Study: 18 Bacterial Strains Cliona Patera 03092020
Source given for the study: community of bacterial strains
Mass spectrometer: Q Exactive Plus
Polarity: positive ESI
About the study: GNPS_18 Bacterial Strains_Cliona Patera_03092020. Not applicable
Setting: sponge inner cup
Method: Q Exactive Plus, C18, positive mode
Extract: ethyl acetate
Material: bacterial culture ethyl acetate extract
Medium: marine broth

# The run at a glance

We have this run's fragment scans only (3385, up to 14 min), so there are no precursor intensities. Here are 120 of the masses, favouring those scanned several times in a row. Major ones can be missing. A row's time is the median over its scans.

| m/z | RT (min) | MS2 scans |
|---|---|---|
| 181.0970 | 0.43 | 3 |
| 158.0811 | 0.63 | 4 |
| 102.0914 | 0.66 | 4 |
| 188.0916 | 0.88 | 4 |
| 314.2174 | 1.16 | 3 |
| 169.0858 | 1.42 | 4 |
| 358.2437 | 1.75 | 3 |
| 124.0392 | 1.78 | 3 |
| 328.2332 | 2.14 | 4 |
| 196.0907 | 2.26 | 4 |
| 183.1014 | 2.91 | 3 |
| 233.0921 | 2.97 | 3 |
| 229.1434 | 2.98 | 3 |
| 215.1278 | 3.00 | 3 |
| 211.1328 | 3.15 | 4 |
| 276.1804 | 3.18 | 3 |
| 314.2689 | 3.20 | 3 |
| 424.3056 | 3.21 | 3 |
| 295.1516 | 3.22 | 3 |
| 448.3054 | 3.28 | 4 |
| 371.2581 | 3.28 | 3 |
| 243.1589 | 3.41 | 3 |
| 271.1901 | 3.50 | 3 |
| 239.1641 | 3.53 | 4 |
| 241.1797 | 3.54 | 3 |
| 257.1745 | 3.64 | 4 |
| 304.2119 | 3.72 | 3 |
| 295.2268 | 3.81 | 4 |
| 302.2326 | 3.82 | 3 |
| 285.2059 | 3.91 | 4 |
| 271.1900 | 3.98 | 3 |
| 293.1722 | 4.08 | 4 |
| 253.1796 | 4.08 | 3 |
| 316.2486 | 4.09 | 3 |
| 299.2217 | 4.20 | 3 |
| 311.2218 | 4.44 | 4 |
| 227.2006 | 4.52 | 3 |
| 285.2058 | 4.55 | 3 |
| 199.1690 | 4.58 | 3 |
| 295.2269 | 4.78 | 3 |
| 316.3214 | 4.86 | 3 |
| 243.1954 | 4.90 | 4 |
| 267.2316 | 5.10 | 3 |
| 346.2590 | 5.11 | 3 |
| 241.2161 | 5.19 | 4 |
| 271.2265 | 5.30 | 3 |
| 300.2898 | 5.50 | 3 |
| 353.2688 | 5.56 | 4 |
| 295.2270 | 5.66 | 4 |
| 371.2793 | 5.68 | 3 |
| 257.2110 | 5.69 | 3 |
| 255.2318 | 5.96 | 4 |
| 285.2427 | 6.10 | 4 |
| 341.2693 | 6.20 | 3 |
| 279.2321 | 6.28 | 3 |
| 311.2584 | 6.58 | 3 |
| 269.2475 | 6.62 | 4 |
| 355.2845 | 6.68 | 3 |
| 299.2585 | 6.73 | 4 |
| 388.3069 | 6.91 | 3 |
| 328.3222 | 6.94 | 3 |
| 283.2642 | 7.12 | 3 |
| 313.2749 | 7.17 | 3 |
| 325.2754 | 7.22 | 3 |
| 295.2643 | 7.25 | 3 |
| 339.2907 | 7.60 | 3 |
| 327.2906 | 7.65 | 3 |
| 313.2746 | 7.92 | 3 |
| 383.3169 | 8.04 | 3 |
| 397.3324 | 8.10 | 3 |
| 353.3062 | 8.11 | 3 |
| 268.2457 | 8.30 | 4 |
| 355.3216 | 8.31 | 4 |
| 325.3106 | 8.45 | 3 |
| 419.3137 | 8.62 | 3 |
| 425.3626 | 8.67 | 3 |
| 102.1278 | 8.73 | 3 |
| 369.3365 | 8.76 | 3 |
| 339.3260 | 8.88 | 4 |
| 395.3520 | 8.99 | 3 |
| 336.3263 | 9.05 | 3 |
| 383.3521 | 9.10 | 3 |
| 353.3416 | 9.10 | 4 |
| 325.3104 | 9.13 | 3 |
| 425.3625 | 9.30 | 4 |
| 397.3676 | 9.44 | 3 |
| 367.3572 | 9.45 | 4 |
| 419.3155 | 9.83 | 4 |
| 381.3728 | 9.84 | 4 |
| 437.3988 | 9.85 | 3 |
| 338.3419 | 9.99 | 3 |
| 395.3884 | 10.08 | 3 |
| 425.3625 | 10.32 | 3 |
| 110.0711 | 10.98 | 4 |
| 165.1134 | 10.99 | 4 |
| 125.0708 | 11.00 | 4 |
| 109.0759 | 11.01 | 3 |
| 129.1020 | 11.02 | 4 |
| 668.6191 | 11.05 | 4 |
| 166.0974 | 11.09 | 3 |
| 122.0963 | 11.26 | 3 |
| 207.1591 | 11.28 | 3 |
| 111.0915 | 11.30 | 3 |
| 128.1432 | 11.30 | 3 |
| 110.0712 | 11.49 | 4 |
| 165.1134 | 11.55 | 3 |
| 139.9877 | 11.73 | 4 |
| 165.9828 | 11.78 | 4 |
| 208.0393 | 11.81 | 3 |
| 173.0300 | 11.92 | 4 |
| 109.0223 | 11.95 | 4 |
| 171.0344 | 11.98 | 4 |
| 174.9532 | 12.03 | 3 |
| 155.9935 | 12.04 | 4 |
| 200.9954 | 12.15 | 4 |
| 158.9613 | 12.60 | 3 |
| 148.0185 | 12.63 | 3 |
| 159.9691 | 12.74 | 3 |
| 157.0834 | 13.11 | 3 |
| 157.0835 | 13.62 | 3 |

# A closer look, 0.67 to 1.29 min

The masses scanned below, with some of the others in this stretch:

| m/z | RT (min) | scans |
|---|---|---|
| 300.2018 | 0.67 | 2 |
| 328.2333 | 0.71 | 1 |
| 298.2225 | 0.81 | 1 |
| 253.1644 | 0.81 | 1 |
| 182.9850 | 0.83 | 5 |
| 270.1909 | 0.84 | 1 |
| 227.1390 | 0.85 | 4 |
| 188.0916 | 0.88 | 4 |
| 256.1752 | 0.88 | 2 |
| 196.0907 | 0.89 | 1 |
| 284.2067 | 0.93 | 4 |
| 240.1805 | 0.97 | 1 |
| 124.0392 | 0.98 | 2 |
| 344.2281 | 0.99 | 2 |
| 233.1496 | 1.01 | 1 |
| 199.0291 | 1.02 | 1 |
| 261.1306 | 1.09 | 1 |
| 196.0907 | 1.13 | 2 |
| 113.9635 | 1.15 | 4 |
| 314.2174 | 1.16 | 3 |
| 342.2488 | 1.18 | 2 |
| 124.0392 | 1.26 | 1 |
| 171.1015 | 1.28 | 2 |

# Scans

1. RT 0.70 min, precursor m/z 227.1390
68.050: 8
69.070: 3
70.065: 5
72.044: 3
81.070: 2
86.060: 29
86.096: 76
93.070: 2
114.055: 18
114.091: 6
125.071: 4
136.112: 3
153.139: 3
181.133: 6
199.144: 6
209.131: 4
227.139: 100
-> C11H19N2O3+; most likely C11H18N2O3 as [M+H]+. No structure assigned. Class: Carboxylic acids and derivatives.
Ranked candidates for C11H18N2O3 [M+H]+:
cyclo(L-Leu-L-4-Hyp), CC(C)CC1NC(=O)C2CC(O)CN2C1=O: 0.07
CC(C)CC1NC(=O)C2C(O)CCN2C1=O: 0.06
CCC(C)C1NC(=O)C2CC(O)CN2C1=O: 0.05
CCC(C)C1NC(=O)C2C(O)CCN2C1=O: 0.05
something else: 0.77
Peak assignments:
m/z 68.050 C4H6N+
m/z 70.065 C4H8N+
m/z 86.060 C4H8NO+
m/z 86.096 C5H12N+
m/z 114.055 C5H8NO2+
m/z 114.091 C6H12NO+
m/z 125.071 C6H9N2O+
m/z 136.112 C9H14N+
m/z 153.139 C9H17N2+
m/z 181.133 C10H17N2O+
m/z 199.144 C10H19N2O2+
m/z 227.139 precursor

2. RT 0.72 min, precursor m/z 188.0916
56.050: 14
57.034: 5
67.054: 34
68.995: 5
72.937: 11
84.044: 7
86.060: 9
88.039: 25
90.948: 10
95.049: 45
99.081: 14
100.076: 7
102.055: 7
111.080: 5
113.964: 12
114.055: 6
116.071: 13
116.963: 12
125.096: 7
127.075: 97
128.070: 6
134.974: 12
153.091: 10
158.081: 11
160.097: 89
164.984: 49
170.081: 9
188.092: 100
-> Ion formula C8H14NO4+; adduct and structure open.
Peak assignments:
m/z 56.050 C3H6N+
m/z 57.034 C3H5O+
m/z 67.054 C5H7+
m/z 84.044 C4H6NO+
m/z 86.060 C4H8NO+
m/z 88.039 C3H6NO2+
m/z 95.049 C6H7O+
m/z 99.081 C6H11O+
m/z 100.076 C5H10NO+
m/z 102.055 C4H8NO2+
m/z 111.080 C7H11O+
m/z 114.055 C5H8NO2+
m/z 116.071 C5H10NO2+
m/z 127.075 C7H11O2+
m/z 128.070 C6H10NO2+
m/z 158.081 C7H12NO3+
m/z 160.097 C7H14NO3+
m/z 170.081 C8H12NO3+
m/z 188.092 precursor

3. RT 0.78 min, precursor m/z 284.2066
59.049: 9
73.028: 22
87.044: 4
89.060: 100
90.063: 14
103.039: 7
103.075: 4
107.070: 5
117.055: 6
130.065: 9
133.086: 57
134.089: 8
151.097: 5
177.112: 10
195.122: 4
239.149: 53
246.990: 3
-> C12H30NO6+; most likely C12H26O6 as [M+NH4]+. No structure assigned. Class: Organooxygen compounds.
Ranked candidates for C12H26O6 [M+NH4]+:
3,6,9,12,15-Pentaoxaheptadecan-1-ol, CCOCCOCCOCCOCCOCCO: 0.33
something else: 0.67
Peak assignments:
m/z 59.049 C3H7O+
m/z 73.028 C3H5O2+
m/z 87.044 C4H7O2+
m/z 89.060 C4H9O2+
m/z 103.039 C4H7O3+
m/z 103.075 C5H11O2+
m/z 107.070 C4H11O3+
m/z 117.055 C5H9O3+
m/z 133.086 C6H13O3+
m/z 151.097 C6H15O4+
m/z 195.122 C8H19O5+
m/z 239.149 C10H23O6+

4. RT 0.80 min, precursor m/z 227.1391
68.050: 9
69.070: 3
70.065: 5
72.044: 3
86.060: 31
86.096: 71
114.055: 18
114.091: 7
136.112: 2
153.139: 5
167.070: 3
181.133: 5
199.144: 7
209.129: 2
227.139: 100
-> Formula C11H18N2O3, ion [M+H]+. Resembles cyclo(L-Leu-L-4-Hyp) (CC(C)CC1NC(=O)C2CC(O)CN2C1=O) but not peak for peak; possibly an isomer. Belongs to Organic acids and derivatives > Carboxylic acids and derivatives.
Peak assignments:
m/z 68.050 C4H6N+
m/z 86.060 C4H8NO+
m/z 86.096 C5H12N+
m/z 114.055 C5H8NO2+
m/z 114.091 C6H12NO+
m/z 136.112 C9H14N+
m/z 153.139 C9H17N2+
m/z 181.133 C10H17N2O+
m/z 199.144 C10H19N2O2+
m/z 227.139 precursor

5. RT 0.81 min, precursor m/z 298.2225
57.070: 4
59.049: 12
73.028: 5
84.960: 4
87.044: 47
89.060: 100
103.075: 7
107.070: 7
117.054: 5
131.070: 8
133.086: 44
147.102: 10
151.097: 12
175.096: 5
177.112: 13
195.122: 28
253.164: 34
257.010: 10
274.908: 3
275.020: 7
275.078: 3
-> Best ion formula, uncertain: C13H32NO6+.
Peak assignments:
m/z 59.049 C3H7O+
m/z 73.028 C3H5O2+
m/z 87.044 C4H7O2+
m/z 89.060 C4H9O2+
m/z 103.075 C5H11O2+
m/z 107.070 C4H11O3+
m/z 117.054 C5H9O3+
m/z 131.070 C6H11O3+
m/z 133.086 C6H13O3+
m/z 147.102 C7H15O3+
m/z 151.097 C6H15O4+
m/z 195.122 C8H19O5+
m/z 253.164 C11H25O6+

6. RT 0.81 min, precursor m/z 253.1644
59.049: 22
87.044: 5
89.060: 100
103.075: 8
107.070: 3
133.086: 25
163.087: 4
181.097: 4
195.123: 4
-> Ion formula C11H25O6+; adduct and structure open. Class: Organooxygen compounds.
Peak assignments:
m/z 59.049 C3H7O+
m/z 87.044 C4H7O2+
m/z 89.060 C4H9O2+
m/z 103.075 C5H11O2+
m/z 133.086 C6H13O3+
m/z 195.123 C8H19O5+

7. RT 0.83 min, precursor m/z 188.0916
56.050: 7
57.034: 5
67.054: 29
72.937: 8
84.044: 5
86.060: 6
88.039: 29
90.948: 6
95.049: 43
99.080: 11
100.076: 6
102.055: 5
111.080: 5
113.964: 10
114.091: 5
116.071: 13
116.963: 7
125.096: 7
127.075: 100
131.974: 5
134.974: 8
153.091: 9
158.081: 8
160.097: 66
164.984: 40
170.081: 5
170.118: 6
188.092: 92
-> Ion formula C8H14NO4+; adduct and structure open.
Peak assignments:
m/z 56.050 C3H6N+
m/z 57.034 C3H5O+
m/z 67.054 C5H7+
m/z 84.044 C4H6NO+
m/z 86.060 C4H8NO+
m/z 88.039 C3H6NO2+
m/z 95.049 C6H7O+
m/z 99.080 C6H11O+
m/z 100.076 C5H10NO+
m/z 102.055 C4H8NO2+
m/z 111.080 C7H11O+
m/z 114.091 C6H12NO+
m/z 116.071 C5H10NO2+
m/z 127.075 C7H11O2+
m/z 158.081 C7H12NO3+
m/z 160.097 C7H14NO3+
m/z 170.081 C8H12NO3+
m/z 188.092 precursor

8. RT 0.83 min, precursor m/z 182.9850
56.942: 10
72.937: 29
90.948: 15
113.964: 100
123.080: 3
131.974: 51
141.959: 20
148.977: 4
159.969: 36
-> Reads as inorganic or metal-containing ion.

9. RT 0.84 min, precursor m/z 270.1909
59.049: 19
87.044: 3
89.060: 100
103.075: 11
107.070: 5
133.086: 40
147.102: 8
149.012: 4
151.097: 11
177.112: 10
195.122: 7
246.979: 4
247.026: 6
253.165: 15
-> C11H28NO6+; most likely C11H24O6 as [M+NH4]+. No structure assigned. Class: Organooxygen compounds.
Ranked candidates for C11H24O6 [M+NH4]+:
CC(CO)OCCOCCOCCOCCO (in silico): 0.10
CC(O)COCCOCCOCCOCCO: 0.10
2,5,8,11,14-Pentaoxahexadecan-16-ol, COCCOCCOCCOCCOCCO: 0.07
something else: 0.73
Peak assignments:
m/z 59.049 C3H7O+
m/z 89.060 C4H9O2+
m/z 103.075 C5H11O2+
m/z 107.070 C4H11O3+
m/z 133.086 C6H13O3+
m/z 147.102 C7H15O3+
m/z 151.097 C6H15O4+
m/z 177.112 C8H17O4+
m/z 195.122 C8H19O5+
m/z 253.165 C11H25O6+

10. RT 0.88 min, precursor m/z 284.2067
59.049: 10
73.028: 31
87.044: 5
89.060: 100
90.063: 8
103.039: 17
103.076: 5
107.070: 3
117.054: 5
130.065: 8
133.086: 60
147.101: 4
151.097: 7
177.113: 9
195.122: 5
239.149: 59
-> C12H30NO6+; most likely C12H26O6 as [M+NH4]+. No structure assigned. Class: Organooxygen compounds.
Ranked candidates for C12H26O6 [M+NH4]+:
3,6,9,12,15-Pentaoxaheptadecan-1-ol, CCOCCOCCOCCOCCOCCO: 0.33
something else: 0.67
Peak assignments:
m/z 59.049 C3H7O+
m/z 73.028 C3H5O2+
m/z 87.044 C4H7O2+
m/z 89.060 C4H9O2+
m/z 103.039 C4H7O3+
m/z 103.076 C5H11O2+
m/z 117.054 C5H9O3+
m/z 133.086 C6H13O3+
m/z 151.097 C6H15O4+
m/z 195.122 C8H19O5+
m/z 239.149 C10H23O6+

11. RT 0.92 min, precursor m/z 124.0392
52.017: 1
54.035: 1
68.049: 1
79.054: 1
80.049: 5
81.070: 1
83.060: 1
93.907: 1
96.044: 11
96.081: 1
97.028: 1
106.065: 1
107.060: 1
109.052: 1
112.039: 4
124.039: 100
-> Ion formula C6H6NO2+; adduct and structure open.
Peak assignments:
m/z 52.017 C3H2N+
m/z 54.035 C3H4N+
m/z 68.049 C4H6N+
m/z 80.049 C5H6N+
m/z 96.044 C5H6NO+
m/z 97.028 C5H5O2+
m/z 124.039 precursor

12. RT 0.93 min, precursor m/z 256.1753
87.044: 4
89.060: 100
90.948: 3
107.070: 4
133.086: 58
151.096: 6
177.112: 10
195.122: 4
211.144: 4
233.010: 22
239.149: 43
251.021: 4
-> [M+NH4]+ of C10H22O6, probably pentaethylene glycol, OCCOCCOCCOCCOCCO. Class: Organooxygen compounds.
Ranked candidates for C10H22O6 [M+NH4]+:
pentaethylene glycol, OCCOCCOCCOCCOCCO: 0.72
something else: 0.28
Peak assignments:
m/z 89.060 C4H9O2+
m/z 107.070 C4H11O3+
m/z 133.086 C6H13O3+
m/z 151.096 C6H15O4+
m/z 177.112 C8H17O4+
m/z 195.122 C8H19O5+
m/z 239.149 C10H23O6+

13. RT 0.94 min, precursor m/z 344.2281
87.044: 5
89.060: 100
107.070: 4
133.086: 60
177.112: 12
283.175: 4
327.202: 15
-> [M+NH4]+ of C14H30O8: heptaethylene glycol, OCCOCCOCCOCCOCCOCCOCCO. Class: Organooxygen compounds.
Ranked candidates for C14H30O8 [M+NH4]+:
heptaethylene glycol, OCCOCCOCCOCCOCCOCCOCCO: 0.96
something else: 0.04
Peak assignments:
m/z 87.044 C4H7O2+
m/z 89.060 C4H9O2+
m/z 133.086 C6H13O3+
m/z 177.112 C8H17O4+
m/z 327.202 C14H31O8+

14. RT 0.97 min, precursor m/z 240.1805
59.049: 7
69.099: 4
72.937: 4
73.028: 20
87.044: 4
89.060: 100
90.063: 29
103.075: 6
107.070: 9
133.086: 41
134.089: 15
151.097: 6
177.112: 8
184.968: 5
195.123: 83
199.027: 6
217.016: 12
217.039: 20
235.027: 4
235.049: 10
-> Tentatively 3,6,9,12-Tetraoxatetradecan-1-ol, CCOCCOCCOCCOCCO or a related isomer (C10H22O5, [M+NH4]+). Class: Organooxygen compounds.
Ranked candidates for C10H22O5 [M+NH4]+:
3,6,9,12-Tetraoxatetradecan-1-ol, CCOCCOCCOCCOCCO: 0.43
something else: 0.57
Peak assignments:
m/z 59.049 C3H7O+
m/z 73.028 C3H5O2+
m/z 89.060 C4H9O2+
m/z 103.075 C5H11O2+
m/z 107.070 C4H11O3+
m/z 151.097 C6H15O4+
m/z 177.112 C8H17O4+
m/z 195.123 C8H19O5+

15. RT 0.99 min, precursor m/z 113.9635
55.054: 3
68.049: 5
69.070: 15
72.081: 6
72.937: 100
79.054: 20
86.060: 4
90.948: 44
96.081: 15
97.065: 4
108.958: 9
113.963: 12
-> Probably not a sample metabolite as such: iron adduct ion, FeC2H4NO+.

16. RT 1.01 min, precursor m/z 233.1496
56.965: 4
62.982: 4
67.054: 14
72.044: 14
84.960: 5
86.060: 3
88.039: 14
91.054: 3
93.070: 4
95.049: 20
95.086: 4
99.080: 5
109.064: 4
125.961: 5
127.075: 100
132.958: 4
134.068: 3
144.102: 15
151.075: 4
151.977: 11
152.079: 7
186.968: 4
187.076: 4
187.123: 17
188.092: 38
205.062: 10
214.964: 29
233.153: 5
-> Best ion formula, uncertain: C10H21N2O4+.
Peak assignments:
m/z 67.054 C5H7+
m/z 72.044 C3H6NO+
m/z 88.039 C3H6NO2+
m/z 95.049 C6H7O+
m/z 99.080 C6H11O+
m/z 127.075 C7H11O2+
m/z 144.102 C7H14NO2+
m/z 151.075 C9H11O2+
m/z 188.092 C8H14NO4+

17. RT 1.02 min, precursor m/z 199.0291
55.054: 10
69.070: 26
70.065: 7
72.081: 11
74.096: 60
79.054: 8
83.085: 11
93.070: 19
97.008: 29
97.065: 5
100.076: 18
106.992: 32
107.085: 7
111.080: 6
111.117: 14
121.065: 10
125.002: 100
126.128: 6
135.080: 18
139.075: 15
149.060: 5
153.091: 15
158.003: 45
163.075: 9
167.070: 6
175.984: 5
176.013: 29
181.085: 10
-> Fragments with one fitting formula: 55.054 C4H7+.

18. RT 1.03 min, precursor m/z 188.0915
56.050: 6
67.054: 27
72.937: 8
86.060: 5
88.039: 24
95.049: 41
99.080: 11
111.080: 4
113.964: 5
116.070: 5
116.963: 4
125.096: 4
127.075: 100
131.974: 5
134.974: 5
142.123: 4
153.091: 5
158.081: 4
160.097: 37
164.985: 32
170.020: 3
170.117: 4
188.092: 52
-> Ion formula C8H14NO4+; adduct and structure open.
Peak assignments:
m/z 56.050 C3H6N+
m/z 67.054 C5H7+
m/z 86.060 C4H8NO+
m/z 88.039 C3H6NO2+
m/z 95.049 C6H7O+
m/z 99.080 C6H11O+
m/z 116.070 C5H10NO2+
m/z 127.075 C7H11O2+
m/z 160.097 C7H14NO3+
m/z 188.092 precursor

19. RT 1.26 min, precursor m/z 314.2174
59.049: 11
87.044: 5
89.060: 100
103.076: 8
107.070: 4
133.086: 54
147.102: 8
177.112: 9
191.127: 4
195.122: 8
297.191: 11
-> C13H32NO7+; most likely C13H28O7 as [M+NH4]+. No structure assigned. Class: Organooxygen compounds.
Peak assignments:
m/z 59.049 C3H7O+
m/z 87.044 C4H7O2+
m/z 89.060 C4H9O2+
m/z 103.076 C5H11O2+
m/z 107.070 C4H11O3+
m/z 133.086 C6H13O3+
m/z 147.102 C7H15O3+
m/z 195.122 C8H19O5+
m/z 297.191 C13H29O7+

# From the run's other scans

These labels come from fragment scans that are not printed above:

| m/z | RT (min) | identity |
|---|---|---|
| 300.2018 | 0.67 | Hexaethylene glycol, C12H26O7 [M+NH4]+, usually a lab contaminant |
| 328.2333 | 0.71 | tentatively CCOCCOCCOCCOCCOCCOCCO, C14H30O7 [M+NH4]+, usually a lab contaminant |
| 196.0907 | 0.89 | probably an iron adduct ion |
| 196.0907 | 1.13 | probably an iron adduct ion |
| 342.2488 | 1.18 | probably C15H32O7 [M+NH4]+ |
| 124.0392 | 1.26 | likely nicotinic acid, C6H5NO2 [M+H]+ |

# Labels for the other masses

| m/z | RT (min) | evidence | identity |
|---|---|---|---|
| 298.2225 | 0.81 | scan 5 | tentatively C13H32NO6+ |
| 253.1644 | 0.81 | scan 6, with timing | probably [M+H]+ of the molecule that gives 270.1909 (C11H24O6) |
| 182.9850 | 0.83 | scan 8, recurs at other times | probably an inorganic or metal-containing ion (perhaps background, or a peak's tail) |
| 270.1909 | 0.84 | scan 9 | probably C11H24O6 [M+NH4]+ |
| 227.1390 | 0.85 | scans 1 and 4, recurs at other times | tentatively cyclo(L-Leu-L-4-Hyp) or an isomer, C11H18N2O3 [M+H]+ (perhaps background, or a peak's tail) |
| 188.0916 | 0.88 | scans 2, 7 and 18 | C8H14NO4+ |
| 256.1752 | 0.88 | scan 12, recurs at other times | likely pentaethylene glycol, C10H22O6 [M+NH4]+, usually a lab contaminant (perhaps background, or a peak's tail) |
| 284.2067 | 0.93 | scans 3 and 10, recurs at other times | probably C12H26O6 [M+NH4]+ (perhaps background, or a peak's tail) |
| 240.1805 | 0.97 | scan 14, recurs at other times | tentatively 3,6,9,12-Tetraoxatetradecan-1-ol or an isomer, C10H22O5 [M+NH4]+, usually a lab contaminant (perhaps background, or a peak's tail) |
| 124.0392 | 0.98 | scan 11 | C6H6NO2+ |
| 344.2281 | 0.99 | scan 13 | heptaethylene glycol, C14H30O8 [M+NH4]+, usually a lab contaminant |
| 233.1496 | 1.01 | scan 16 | tentatively C10H21N2O4+ |
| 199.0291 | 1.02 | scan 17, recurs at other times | no label (perhaps background, or a peak's tail) |
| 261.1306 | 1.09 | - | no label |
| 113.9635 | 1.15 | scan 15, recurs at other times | probably an iron adduct ion (perhaps background, or a peak's tail) |
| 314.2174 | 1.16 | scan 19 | probably C13H28O7 [M+NH4]+ |
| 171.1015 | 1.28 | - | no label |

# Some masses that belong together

- At 0.84 min, 2 masses probably come from one molecule, C11H24O6: 270.1909 [M+NH4]+ and 253.1644 [M+H]+.